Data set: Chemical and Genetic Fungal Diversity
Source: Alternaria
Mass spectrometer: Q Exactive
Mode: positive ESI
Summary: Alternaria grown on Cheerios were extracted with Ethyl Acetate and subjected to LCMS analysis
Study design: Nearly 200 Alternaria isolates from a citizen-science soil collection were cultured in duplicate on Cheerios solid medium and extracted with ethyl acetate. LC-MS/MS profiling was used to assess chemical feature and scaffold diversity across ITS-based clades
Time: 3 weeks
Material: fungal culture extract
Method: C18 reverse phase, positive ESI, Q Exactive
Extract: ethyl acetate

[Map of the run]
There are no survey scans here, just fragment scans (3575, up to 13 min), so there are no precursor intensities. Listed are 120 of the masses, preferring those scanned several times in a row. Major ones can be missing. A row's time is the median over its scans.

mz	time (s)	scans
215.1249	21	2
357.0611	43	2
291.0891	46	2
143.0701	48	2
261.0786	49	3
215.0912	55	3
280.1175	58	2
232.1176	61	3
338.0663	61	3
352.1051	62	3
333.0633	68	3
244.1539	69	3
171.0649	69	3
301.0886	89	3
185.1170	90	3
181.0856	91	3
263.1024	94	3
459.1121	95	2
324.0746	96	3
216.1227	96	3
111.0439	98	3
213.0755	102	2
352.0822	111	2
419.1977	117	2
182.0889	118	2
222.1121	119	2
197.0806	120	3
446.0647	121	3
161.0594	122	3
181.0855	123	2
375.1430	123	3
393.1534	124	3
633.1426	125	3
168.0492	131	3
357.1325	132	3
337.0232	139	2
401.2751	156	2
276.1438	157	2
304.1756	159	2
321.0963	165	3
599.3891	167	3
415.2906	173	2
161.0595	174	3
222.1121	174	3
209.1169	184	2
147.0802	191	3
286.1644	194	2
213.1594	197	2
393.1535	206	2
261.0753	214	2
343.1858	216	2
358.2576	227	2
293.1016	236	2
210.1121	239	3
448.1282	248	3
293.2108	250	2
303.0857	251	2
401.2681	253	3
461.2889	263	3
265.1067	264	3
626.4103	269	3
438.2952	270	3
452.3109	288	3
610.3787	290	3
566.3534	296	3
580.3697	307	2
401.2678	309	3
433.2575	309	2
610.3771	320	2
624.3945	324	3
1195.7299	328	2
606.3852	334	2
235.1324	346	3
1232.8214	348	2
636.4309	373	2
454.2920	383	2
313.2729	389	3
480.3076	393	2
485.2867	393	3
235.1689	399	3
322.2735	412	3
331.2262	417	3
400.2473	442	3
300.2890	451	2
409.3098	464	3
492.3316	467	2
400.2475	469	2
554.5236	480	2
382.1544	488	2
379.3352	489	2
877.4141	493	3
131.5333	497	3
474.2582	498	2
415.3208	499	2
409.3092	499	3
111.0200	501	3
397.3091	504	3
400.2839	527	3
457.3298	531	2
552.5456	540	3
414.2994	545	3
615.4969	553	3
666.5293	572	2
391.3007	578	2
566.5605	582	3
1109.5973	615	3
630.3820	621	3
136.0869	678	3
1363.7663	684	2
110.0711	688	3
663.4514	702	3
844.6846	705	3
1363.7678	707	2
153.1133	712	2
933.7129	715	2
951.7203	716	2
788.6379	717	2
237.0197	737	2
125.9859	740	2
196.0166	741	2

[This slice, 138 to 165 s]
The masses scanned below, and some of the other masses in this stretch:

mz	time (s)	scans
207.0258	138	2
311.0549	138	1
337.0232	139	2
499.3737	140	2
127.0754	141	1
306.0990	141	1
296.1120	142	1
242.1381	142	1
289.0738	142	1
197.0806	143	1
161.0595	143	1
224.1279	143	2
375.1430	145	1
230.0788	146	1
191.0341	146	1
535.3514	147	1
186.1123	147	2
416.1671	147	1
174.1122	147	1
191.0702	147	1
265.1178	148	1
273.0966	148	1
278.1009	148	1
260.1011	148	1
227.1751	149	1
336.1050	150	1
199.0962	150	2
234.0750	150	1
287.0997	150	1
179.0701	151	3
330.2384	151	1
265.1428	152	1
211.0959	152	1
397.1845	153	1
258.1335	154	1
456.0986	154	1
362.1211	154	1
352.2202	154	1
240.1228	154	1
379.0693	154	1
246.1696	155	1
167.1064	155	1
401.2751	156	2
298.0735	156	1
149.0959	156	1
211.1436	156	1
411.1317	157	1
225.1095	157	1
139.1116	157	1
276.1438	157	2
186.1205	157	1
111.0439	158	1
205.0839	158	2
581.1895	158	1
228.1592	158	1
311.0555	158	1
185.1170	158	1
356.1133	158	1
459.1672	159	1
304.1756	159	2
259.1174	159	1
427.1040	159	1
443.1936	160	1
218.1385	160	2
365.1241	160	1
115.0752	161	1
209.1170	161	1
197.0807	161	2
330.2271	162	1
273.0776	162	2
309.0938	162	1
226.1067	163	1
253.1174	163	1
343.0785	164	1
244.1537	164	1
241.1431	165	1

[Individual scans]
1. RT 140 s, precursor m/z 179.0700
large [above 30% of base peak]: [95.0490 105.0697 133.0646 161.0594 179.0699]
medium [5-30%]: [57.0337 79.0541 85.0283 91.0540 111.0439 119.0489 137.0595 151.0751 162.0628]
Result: The ion is C10H11O3+. Confidence 1.00.
Peak formulas, by exact mass: 57.0337: C3H5O+ loss of C7H6O2; 79.0541: C6H7+ loss of C4H4O3; 85.0283: C4H5O2+ loss of C6H6O; 91.0540: C7H7+ loss of C3H4O3; 95.0490: C6H7O+ loss of C4H4O2; 105.0697: C8H9+ loss of C2H2O3; 111.0439: C6H7O2+ loss of C4H4O; 119.0489: C8H7O+ loss of C2H4O2; 133.0646: C9H9O+ loss of CH2O2; 137.0595: C8H9O2+ loss of C2H2O; 151.0751: C9H11O2+ loss of CO; 161.0594: C10H9O2+ loss of H2O; 179.0699: precursor

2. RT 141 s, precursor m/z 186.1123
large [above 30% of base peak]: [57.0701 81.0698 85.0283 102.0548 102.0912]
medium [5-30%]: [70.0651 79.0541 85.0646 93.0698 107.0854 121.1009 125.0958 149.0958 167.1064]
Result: The ion is C9H16NO3+. Confidence 0.99.
Peak formulas, by exact mass: 57.0701: C4H9+ loss of C5H7NO3; 70.0651: C4H8N+ loss of C5H8O3; 79.0541: C6H7+ loss of C3H9NO3; 81.0698: C6H9+ loss of C3H7NO3; 85.0283: C4H5O2+ loss of C5H11NO; 85.0646: C5H9O+ loss of C4H7NO2; 93.0698: C7H9+ loss of C2H7NO3; 102.0548: C4H8NO2+ loss of C5H8O; 102.0912: C5H12NO+ loss of C4H4O2; 107.0854: C8H11+ loss of CH5NO3; 125.0958: C8H13O+ loss of CH3NO2

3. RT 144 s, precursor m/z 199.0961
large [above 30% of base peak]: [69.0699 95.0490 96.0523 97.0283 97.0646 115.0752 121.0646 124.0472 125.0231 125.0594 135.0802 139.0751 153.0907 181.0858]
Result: C10H15O4+; most likely C10H14O4 as [M+H]+. No structure assigned. Confidence 0.94.
Peak formulas, by exact mass: 69.0699: C5H9+ loss of C5H6O4; 95.0490: C6H7O+ loss of C4H8O3; 97.0283: C5H5O2+ loss of C5H10O2; 97.0646: C6H9O+ loss of C4H6O3; 115.0752: C6H11O2+ loss of C4H4O2; 121.0646: C8H9O+ loss of C2H6O3; 125.0231: C6H5O3+ loss of C4H10O; 125.0594: C7H9O2+ loss of C3H6O2; 135.0802: C9H11O+ loss of CH2O2 + H2O; 139.0751: C8H11O2+ loss of C2H4O2; 153.0907: C9H13O2+ loss of CH2O2; 181.0858: C10H13O3+ loss of H2O

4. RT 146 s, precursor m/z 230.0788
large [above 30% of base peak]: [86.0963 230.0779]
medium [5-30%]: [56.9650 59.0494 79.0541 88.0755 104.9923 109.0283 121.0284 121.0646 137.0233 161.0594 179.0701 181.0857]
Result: C11H13NNaO3+; most likely C11H13NO3 as [M+Na]+. No structure assigned. Confidence 0.79.
Peak formulas, by exact mass: 59.0494: C3H7O+ loss of C8H6NNaO2; 79.0541: C6H7+ loss of C5H6NNaO3; 88.0755: C4H10NO+ loss of C7H3NaO2; 109.0283: C6H5O2+ loss of C5H8NNaO; 121.0284: C7H5O2+ loss of C4H8NNaO; 121.0646: C8H9O+ loss of C3H4NNaO2; 137.0233: C7H5O3+ loss of C4H8NNa; 161.0594: C10H9O2+ loss of CH4NNaO; 179.0701: C10H11O3+ loss of CH2NNa; 181.0857: C10H13O3+ loss of CNNa; 230.0779: precursor

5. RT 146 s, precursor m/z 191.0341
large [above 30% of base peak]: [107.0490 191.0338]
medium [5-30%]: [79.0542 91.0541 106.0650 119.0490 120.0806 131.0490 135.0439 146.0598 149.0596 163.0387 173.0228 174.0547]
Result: Mass differences fit H2O to 173.0228, CO to 163.0387.

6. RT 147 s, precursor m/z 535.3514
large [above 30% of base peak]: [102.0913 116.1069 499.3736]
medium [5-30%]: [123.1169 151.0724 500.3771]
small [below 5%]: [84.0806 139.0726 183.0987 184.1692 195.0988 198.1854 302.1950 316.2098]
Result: Fragments with one fitting formula: 123.1169 C9H15+, 116.1069 C6H14NO+, 102.0913 C5H12NO+.

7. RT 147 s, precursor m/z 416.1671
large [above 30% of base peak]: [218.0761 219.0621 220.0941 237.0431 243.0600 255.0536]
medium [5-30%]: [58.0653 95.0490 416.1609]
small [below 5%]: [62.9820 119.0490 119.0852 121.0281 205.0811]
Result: Fragments with one fitting formula: 95.0490 C6H7O+, 58.0653 C3H8N+.

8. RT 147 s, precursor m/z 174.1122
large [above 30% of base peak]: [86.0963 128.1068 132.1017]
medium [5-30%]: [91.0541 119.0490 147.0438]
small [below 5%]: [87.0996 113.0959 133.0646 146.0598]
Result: [M+H]+ of N-acetyl-l-leucine (C8H15NO3); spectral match. CC(C)CC(NC(C)=O)C(=O)O Alternative with the same formula: N-Acetyl-D-allo-isoleucine (CCC(C)C(N=C(C)O)C(=O)O). Belongs to Organic acids and derivatives / Carboxylic acids and derivatives.
Peak formulas, by exact mass: 86.0963: C5H12N+ loss of C3H4O3; 128.1068: C7H14NO+ loss of CH2O2; 132.1017: C6H14NO2+ loss of C2H2O

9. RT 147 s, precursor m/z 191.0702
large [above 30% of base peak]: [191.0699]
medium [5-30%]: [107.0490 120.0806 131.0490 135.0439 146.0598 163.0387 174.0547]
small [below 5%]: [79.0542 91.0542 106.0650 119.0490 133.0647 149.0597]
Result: Reads as calcium adduct ion (CaC5H15N2O3+). Confidence 0.60.

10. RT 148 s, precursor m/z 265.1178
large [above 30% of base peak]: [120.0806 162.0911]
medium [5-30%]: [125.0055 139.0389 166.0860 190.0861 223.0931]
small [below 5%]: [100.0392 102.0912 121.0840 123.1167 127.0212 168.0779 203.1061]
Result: C13H17N2O4+; most likely C13H16N2O4 as [M+H]+. No structure assigned. Confidence 0.99. Class: Carboxylic acids and derivatives.
Peak formulas, by exact mass: 102.0912: C5H12NO+ loss of C8H5NO3; 120.0806: C8H10N+ loss of C5H7NO4; 139.0389: C7H7O3+ loss of C6H10N2O; 162.0911: C10H12NO+ loss of C3H5NO3; 166.0860: C9H12NO2+ loss of C4H5NO2; 190.0861: C11H12NO2+ loss of C2H5NO2
Possible structures for C13H16N2O4 [M+H]+ (probability): 2-[(2-acetamidoacetyl)amino]-3-phenylpropanoic acid, CC(=O)NCC(=O)NC(Cc1ccccc1)C(=O)O 0.16; 2-[[(2S)-2-acetamido-3-phenylpropanoyl]amino]acetic acid, CC(=O)NC(Cc1ccccc1)C(=O)NCC(=O)O 0.09; not listed 0.75

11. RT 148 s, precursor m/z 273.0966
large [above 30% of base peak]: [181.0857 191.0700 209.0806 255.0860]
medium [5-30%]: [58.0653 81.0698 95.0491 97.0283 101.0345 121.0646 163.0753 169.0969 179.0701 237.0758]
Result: C12H17O7+; most likely C12H16O7 as [M+H]+. No structure assigned. Confidence 0.99.
Peak formulas, by exact mass: 81.0698: C6H9+ loss of C6H8O7; 95.0491: C6H7O+ loss of C6H10O6; 97.0283: C5H5O2+ loss of C7H12O5; 121.0646: C8H9O+ loss of C4H8O6; 163.0753: C10H11O2+ loss of C2H6O5; 179.0701: C10H11O3+ loss of C2H6O4; 181.0857: C10H13O3+ loss of C2H4O4; 191.0700: C11H11O3+; 209.0806: C11H13O4+ loss of CH2O2 + H2O; 237.0758: C12H13O5+ loss of 2 H2O; 255.0860: C12H15O6+ loss of H2O

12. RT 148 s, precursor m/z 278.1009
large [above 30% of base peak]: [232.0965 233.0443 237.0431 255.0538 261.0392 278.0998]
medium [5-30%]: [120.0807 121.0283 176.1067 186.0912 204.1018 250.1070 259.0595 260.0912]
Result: Mass differences fit CO to 250.1070, C2H7N to 233.0443, CH2O2 to 232.0965, C2H2O3 to 204.1018. Fragments with one fitting formula: 120.0807 C8H10N+.

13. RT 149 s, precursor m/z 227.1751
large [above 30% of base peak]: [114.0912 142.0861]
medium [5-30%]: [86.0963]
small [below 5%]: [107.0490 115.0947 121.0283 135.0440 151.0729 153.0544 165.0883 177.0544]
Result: The ion is C12H23N2O2+. Confidence 0.99.
Peak formulas, by exact mass: 86.0963: C5H12N+ loss of C7H11NO2; 114.0912: C6H12NO+ loss of C6H11NO; 142.0861: C7H12NO2+ loss of C5H11N

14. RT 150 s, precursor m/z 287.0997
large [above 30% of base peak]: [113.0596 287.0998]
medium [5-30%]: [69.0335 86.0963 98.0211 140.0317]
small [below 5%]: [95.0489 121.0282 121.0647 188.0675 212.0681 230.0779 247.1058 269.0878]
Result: Comes out with scan 10, and together they fit one molecule, C13H16N2O4, as [M+H]+ there and [M+Na]+ here. That would make the ion C13H16N2NaO4+.
Peak formulas, by exact mass: 69.0335: C4H5O+; 86.0963: C5H12N+; 98.0211: C2H5NNaO2+ loss of C11H11NO2; 113.0596: C6H9O2+ loss of C7H7N2NaO2; 121.0647: C8H9O+ loss of C5H7N2NaO3; 140.0317: C4H7NNaO3+ loss of C9H9NO; 188.0675: C9H11NNaO2+ loss of C4H5NO2; 212.0681: C11H11NNaO2+ loss of C2H5NO2; 287.0998: precursor
Possible structures for C13H16N2O4 [M+Na]+ (probability): 2-[[(2S)-2-acetamido-3-phenylpropanoyl]amino]acetic acid, CC(=O)NC(Cc1ccccc1)C(=O)NCC(=O)O 0.13; not listed 0.87

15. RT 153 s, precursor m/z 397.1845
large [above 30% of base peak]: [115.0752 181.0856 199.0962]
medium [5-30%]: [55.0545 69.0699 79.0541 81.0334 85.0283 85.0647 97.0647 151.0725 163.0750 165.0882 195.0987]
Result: Comes out with scan 3, and the two masses fit one molecule, C10H14O4, as [M+H]+ there and [2M+H]+ here. That would make the ion C20H29O8+.
Peak formulas, by exact mass: 55.0545: C4H7+; 69.0699: C5H9+; 79.0541: C6H7+; 81.0334: C5H5O+; 85.0283: C4H5O2+; 85.0647: C5H9O+; 97.0647: C6H9O+; 115.0752: C6H11O2+; 163.0750: C10H11O2+; 181.0856: C10H13O3+; 199.0962: C10H15O4+ loss of C10H14O4

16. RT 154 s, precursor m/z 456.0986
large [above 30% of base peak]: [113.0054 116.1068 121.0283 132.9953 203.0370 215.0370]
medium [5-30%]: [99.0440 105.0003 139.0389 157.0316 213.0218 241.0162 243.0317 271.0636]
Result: Fragments with one fitting formula: 139.0389 C7H7O3+, 116.1068 C6H14NO+, 99.0440 C5H7O2+. Ranked ion formulas (unconfirmed): C19H23ClN3O6S+, score 0.42.

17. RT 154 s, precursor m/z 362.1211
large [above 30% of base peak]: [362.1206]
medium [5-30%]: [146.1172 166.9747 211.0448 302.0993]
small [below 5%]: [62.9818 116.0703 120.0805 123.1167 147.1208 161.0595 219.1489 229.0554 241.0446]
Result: Best ion formula, uncertain: C16H21NNaO7+. Another ion of the same compound would help confirm this. Confidence 0.67.
Peak formulas, by exact mass: 116.0703: C5H10NO2+; 120.0805: C8H10N+; 123.1167: C9H15+; 146.1172: C7H16NO2+; 161.0595: C10H9O2+; 302.0993: C14H17NNaO5+ loss of C2H4O2; 362.1206: precursor

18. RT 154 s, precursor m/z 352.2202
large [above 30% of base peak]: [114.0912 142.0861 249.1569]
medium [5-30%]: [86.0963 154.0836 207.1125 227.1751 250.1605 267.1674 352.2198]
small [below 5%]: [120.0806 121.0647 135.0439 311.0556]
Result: C16H31N3NaO4+; most likely C16H31N3O4 as [M+Na]+. No structure assigned. Another ion of the same compound would help confirm this. Confidence 0.73.
Peak formulas, by exact mass: 86.0963: C5H12N+; 114.0912: C6H12NO+; 120.0806: C8H10N+; 142.0861: C7H12NO2+; 154.0836: C6H13NNaO2+ loss of C10H18N2O2; 227.1751: C12H23N2O2+ loss of C4H8NNaO2; 249.1569: C12H22N2NaO2+ loss of C4H9NO2; 267.1674: C12H24N2NaO3+ loss of C4H7NO; 352.2198: precursor

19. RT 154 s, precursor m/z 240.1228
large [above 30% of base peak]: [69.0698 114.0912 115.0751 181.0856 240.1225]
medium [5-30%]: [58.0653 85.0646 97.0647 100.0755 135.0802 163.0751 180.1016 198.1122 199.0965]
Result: C12H18NO4+; most likely C12H17NO4 as [M+H]+. No structure assigned. Confidence 0.75.
Peak formulas, by exact mass: 58.0653: C3H8N+ loss of C9H10O4; 69.0698: C5H9+ loss of C7H9NO4; 85.0646: C5H9O+ loss of C7H9NO3; 97.0647: C6H9O+ loss of C6H9NO3; 100.0755: C5H10NO+ loss of C7H8O3; 114.0912: C6H12NO+ loss of C6H6O3; 115.0751: C6H11O2+ loss of C6H7NO2; 135.0802: C9H11O+ loss of C3H7NO3; 163.0751: C10H11O2+ loss of C2H7NO2; 180.1016: C10H14NO2+ loss of C2H4O2; 181.0856: C10H13O3+ loss of C2H5NO; 198.1122: C10H16NO3+ loss of C2H2O; 199.0965: C10H15O4+ loss of C2H3N; 240.1225: precursor

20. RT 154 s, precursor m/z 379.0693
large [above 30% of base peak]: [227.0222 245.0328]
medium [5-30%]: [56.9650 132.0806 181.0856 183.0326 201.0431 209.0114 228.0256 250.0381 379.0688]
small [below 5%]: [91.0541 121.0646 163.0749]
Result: Likely metal adduct ion. Confidence 0.76.

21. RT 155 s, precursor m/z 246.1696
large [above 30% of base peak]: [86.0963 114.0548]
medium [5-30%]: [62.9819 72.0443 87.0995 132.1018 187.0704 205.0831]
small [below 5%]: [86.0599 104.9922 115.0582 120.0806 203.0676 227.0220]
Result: The ion is C12H24NO4+. Confidence 0.99. Class: Carboxylic acids and derivatives.
Peak formulas, by exact mass: 72.0443: C3H6NO+ loss of C9H18O3; 86.0599: C4H8NO+ loss of C8H16O3; 86.0963: C5H12N+ loss of C7H12O4; 114.0548: C5H8NO2+ loss of C7H16O2; 132.1018: C6H14NO2+ loss of C6H10O2

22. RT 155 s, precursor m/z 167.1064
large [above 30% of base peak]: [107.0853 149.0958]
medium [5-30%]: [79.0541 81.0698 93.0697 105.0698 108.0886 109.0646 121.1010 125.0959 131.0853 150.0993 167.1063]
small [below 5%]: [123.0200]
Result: The ion is C10H15O2+. Confidence 1.00.
Peak formulas, by exact mass: 79.0541: C6H7+ loss of C4H8O2; 81.0698: C6H9+ loss of C4H6O2; 93.0697: C7H9+ loss of C3H6O2; 105.0698: C8H9+ loss of C2H6O2; 107.0853: C8H11+ loss of C2H4O2; 109.0646: C7H9O+ loss of C3H6O; 121.1010: C9H13+ loss of CH2O2; 125.0959: C8H13O+ loss of C2H2O; 131.0853: C10H11+ loss of 2 H2O; 149.0958: C10H13O+ loss of H2O; 167.1063: precursor

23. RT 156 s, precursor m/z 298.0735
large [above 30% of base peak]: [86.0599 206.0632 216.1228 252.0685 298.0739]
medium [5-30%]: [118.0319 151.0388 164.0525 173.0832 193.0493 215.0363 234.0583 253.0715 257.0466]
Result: Best ion formula, uncertain: C13H16NO5S+. Confidence 0.59.
Peak formulas, by exact mass: 86.0599: C4H8NO+; 118.0319: C4H8NOS+ loss of C9H8O4; 151.0388: C8H7O3+ loss of C5H9NO2S; 164.0525: C9H10NS+ loss of C4H6O5; 193.0493: C10H9O4+ loss of C3H7NOS; 206.0632: C11H12NOS+ loss of C2H4O4; 215.0363: C9H11O4S+ loss of C4H5NO; 234.0583: C12H12NO2S+ loss of CH2O2 + H2O; 252.0685: C12H14NO3S+ loss of CH2O2; 257.0466: C11H13O5S+ loss of C2H3N; 298.0739: precursor

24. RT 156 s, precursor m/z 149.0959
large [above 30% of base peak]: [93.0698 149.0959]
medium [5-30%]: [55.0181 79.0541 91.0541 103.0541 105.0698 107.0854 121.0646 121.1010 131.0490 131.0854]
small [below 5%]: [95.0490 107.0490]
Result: The ion is C10H13O+. Confidence 1.00.
Peak formulas, by exact mass: 55.0181: C3H3O+ loss of C7H10; 79.0541: C6H7+ loss of C4H6O; 91.0541: C7H7+ loss of C3H6O; 93.0698: C7H9+ loss of C3H4O; 95.0490: C6H7O+ loss of C4H6; 103.0541: C8H7+ loss of C2H6O; 105.0698: C8H9+ loss of C2H4O; 107.0490: C7H7O+ loss of C3H6; 107.0854: C8H11+ loss of C2H2O; 121.0646: C8H9O+ loss of C2H4; 121.1010: C9H13+ loss of CO; 131.0854: C10H11+ loss of H2O; 149.0959: precursor

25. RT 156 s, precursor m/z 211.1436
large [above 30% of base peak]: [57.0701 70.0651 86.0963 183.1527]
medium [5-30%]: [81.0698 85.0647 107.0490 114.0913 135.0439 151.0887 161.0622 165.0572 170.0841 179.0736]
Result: Fragments with one fitting formula: 114.0913 C6H12NO+, 107.0490 C7H7O+, 86.0963 C5H12N+, 85.0647 C5H9O+, 81.0698 C6H9+, 70.0651 C4H8N+, 57.0701 C4H9+. Commonly read as 86.0963 (leucine or isoleucine immonium), 70.0651 (proline immonium), though other structures fit.

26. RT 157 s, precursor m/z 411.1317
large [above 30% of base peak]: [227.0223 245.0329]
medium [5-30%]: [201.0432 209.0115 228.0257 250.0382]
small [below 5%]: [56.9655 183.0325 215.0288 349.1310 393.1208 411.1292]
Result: No annotation.

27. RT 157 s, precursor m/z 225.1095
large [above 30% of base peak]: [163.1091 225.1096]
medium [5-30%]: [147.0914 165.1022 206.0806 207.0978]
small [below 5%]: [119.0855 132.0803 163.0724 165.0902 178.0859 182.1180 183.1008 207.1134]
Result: C10H18NaO4+; most likely C10H18O4 as [M+Na]+. No structure assigned.

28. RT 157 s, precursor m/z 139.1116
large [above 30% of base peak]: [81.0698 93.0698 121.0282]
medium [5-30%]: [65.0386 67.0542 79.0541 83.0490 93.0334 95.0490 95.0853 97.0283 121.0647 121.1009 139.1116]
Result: C9H15O+; most likely C9H14O as [M+H]+. No structure assigned.

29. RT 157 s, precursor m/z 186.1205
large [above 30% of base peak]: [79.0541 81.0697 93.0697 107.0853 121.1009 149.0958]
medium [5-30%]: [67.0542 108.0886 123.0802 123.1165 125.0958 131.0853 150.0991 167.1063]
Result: C10H17O3+; most likely C10H16O3 as [M+H]+. No structure assigned. The selected precursor is its M+1 isotope peak. Confidence 0.76.

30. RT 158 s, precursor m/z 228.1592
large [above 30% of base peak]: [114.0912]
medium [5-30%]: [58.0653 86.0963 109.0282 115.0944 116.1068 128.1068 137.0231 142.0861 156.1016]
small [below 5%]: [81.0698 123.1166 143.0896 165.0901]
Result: Best ion formula, uncertain: C12H22NO3+. Confidence 0.59.
Peak formulas, by exact mass: 58.0653: C3H8N+ loss of C9H14O3; 81.0698: C6H9+ loss of C6H13NO3; 86.0963: C5H12N+ loss of C7H10O3; 109.0282: C6H5O2+; 114.0912: C6H12NO+ loss of C6H10O2; 116.1068: C6H14NO+ loss of C6H8O2; 123.1166: C9H15+ loss of C3H7NO3; 128.1068: C7H14NO+ loss of C5H8O2; 142.0861: C7H12NO2+ loss of C5H10O; 156.1016: C8H14NO2+ loss of C4H8O; 165.0901: C10H13O2+

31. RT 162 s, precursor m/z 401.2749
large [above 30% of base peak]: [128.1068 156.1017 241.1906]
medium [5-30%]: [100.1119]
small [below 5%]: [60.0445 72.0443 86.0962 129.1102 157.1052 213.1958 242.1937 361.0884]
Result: Best ion formula, uncertain: C19H37N4O5+. Another ion of the same compound would help confirm this. Confidence 0.60.
Peak formulas, by exact mass: 72.0443: C3H6NO+; 86.0962: C5H12N+; 100.1119: C6H14N+; 128.1068: C7H14NO+; 156.1017: C8H14NO2+; 241.1906: C13H25N2O2+ loss of C6H12N2O3

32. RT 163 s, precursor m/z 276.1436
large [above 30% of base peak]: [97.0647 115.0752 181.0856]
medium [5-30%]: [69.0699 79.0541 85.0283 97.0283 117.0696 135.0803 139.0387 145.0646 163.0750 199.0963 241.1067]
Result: The ion is C12H22NO6+. Confidence 1.00.
Peak formulas, by exact mass: 69.0699: C5H9+; 79.0541: C6H7+ loss of C6H15NO6; 85.0283: C4H5O2+ loss of C8H17NO4; 97.0283: C5H5O2+ loss of C7H17NO4; 97.0647: C6H9O+ loss of C6H13NO5; 115.0752: C6H11O2+ loss of C6H11NO4; 117.0696: C9H9+; 135.0803: C9H11O+; 139.0387: C7H7O3+; 145.0646: C10H9O+; 163.0750: C10H11O2+; 181.0856: C10H13O3+; 199.0963: C10H15O4+ loss of C2H7NO2; 241.1067: C12H17O5+ loss of H2O + NH3

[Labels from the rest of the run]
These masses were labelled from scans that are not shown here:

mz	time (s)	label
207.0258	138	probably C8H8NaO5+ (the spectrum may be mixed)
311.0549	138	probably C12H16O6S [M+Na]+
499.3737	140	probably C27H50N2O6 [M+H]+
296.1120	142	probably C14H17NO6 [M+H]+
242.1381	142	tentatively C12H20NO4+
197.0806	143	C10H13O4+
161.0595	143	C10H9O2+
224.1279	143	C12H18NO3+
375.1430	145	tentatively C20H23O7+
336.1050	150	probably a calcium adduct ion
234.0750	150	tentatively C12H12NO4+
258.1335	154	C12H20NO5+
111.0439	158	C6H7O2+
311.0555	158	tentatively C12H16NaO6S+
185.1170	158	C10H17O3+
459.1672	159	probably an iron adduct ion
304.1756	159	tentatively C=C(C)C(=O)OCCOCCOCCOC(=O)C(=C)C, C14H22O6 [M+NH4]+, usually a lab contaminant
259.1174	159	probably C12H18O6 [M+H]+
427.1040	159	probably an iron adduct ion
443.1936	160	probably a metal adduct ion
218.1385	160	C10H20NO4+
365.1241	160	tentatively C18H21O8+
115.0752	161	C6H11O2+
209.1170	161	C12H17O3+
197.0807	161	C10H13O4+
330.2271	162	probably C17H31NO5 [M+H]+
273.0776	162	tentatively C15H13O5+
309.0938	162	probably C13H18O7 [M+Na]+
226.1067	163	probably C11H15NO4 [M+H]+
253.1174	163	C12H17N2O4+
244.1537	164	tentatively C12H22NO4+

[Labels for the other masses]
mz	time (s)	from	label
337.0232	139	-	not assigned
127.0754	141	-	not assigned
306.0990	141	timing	probably [M+NH4]+ of the molecule that gives 311.0549 (C12H16O6S)
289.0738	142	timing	probably [M+H]+ of the molecule that gives 311.0549 (C12H16O6S)
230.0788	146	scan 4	probably C11H13NO3 [M+Na]+
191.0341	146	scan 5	not assigned
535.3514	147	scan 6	not assigned
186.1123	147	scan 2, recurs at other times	C9H16NO3+ (perhaps background, or a peak's tail)
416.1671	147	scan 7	not assigned
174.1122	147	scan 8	putatively N-acetyl-l-leucine or an isomer, C8H15NO3 [M+H]+
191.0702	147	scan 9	probably a calcium adduct ion
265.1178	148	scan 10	probably C13H16N2O4 [M+H]+
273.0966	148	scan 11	probably C12H16O7 [M+H]+
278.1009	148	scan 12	not assigned
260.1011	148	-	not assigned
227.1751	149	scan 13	C12H23N2O2+
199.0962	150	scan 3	probably C10H14O4 [M+H]+
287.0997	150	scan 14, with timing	probably [M+Na]+ of the molecule that gives 265.1178 (C13H16N2O4)
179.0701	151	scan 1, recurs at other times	C10H11O3+ (perhaps background, or a peak's tail)
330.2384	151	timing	probably [M+H]+ of the molecule that gives 352.2202 (C16H31N3O4)
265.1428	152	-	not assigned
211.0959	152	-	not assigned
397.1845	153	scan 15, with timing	probably [2M+H]+ of the molecule that gives 199.0962 (C10H14O4)
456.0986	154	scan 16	not assigned
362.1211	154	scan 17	tentatively C16H21NNaO7+
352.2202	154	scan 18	probably C16H31N3O4 [M+Na]+
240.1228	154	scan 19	probably C12H17NO4 [M+H]+
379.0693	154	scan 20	probably a metal adduct ion
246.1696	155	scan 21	C12H24NO4+
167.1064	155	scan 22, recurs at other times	C10H15O2+ (perhaps background, or a peak's tail)
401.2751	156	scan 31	tentatively C19H37N4O5+
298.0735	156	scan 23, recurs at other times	tentatively C13H16NO5S+ (perhaps background, or a peak's tail)
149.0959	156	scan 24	C10H13O+
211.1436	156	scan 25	not assigned
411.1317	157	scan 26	not assigned
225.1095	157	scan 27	probably C10H18O4 [M+Na]+
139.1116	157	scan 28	probably C9H14O [M+H]+
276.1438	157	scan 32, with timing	probably [M+NH4]+ of the molecule that gives 259.1174 (C12H18O6)
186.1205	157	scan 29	perhaps an isotope peak of C10H17O3+
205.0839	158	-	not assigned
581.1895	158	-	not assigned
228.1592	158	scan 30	tentatively C12H22NO3+
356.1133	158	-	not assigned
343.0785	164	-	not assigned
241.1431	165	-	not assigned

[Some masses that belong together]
- At 138 s, 3 masses probably come from one molecule, C12H16O6S: 311.0549 [M+Na]+, 289.0738 [M+H]+ and 306.0990 [M+NH4]+.
- At 148 s, 2 masses probably come from one molecule, C13H16N2O4: 265.1178 [M+H]+ and 287.0997 [M+Na]+.
- At 150 s, 2 masses probably come from one molecule, C10H14O4: 199.0962 [M+H]+ and 397.1845 [2M+H]+.
- At 154 s, 2 masses probably come from one molecule, C16H31N3O4: 352.2202 [M+Na]+ and 330.2384 [M+H]+.
- At 159 s, 2 masses probably come from one molecule, C12H18O6: 259.1174 [M+H]+ and 276.1438 [M+NH4]+.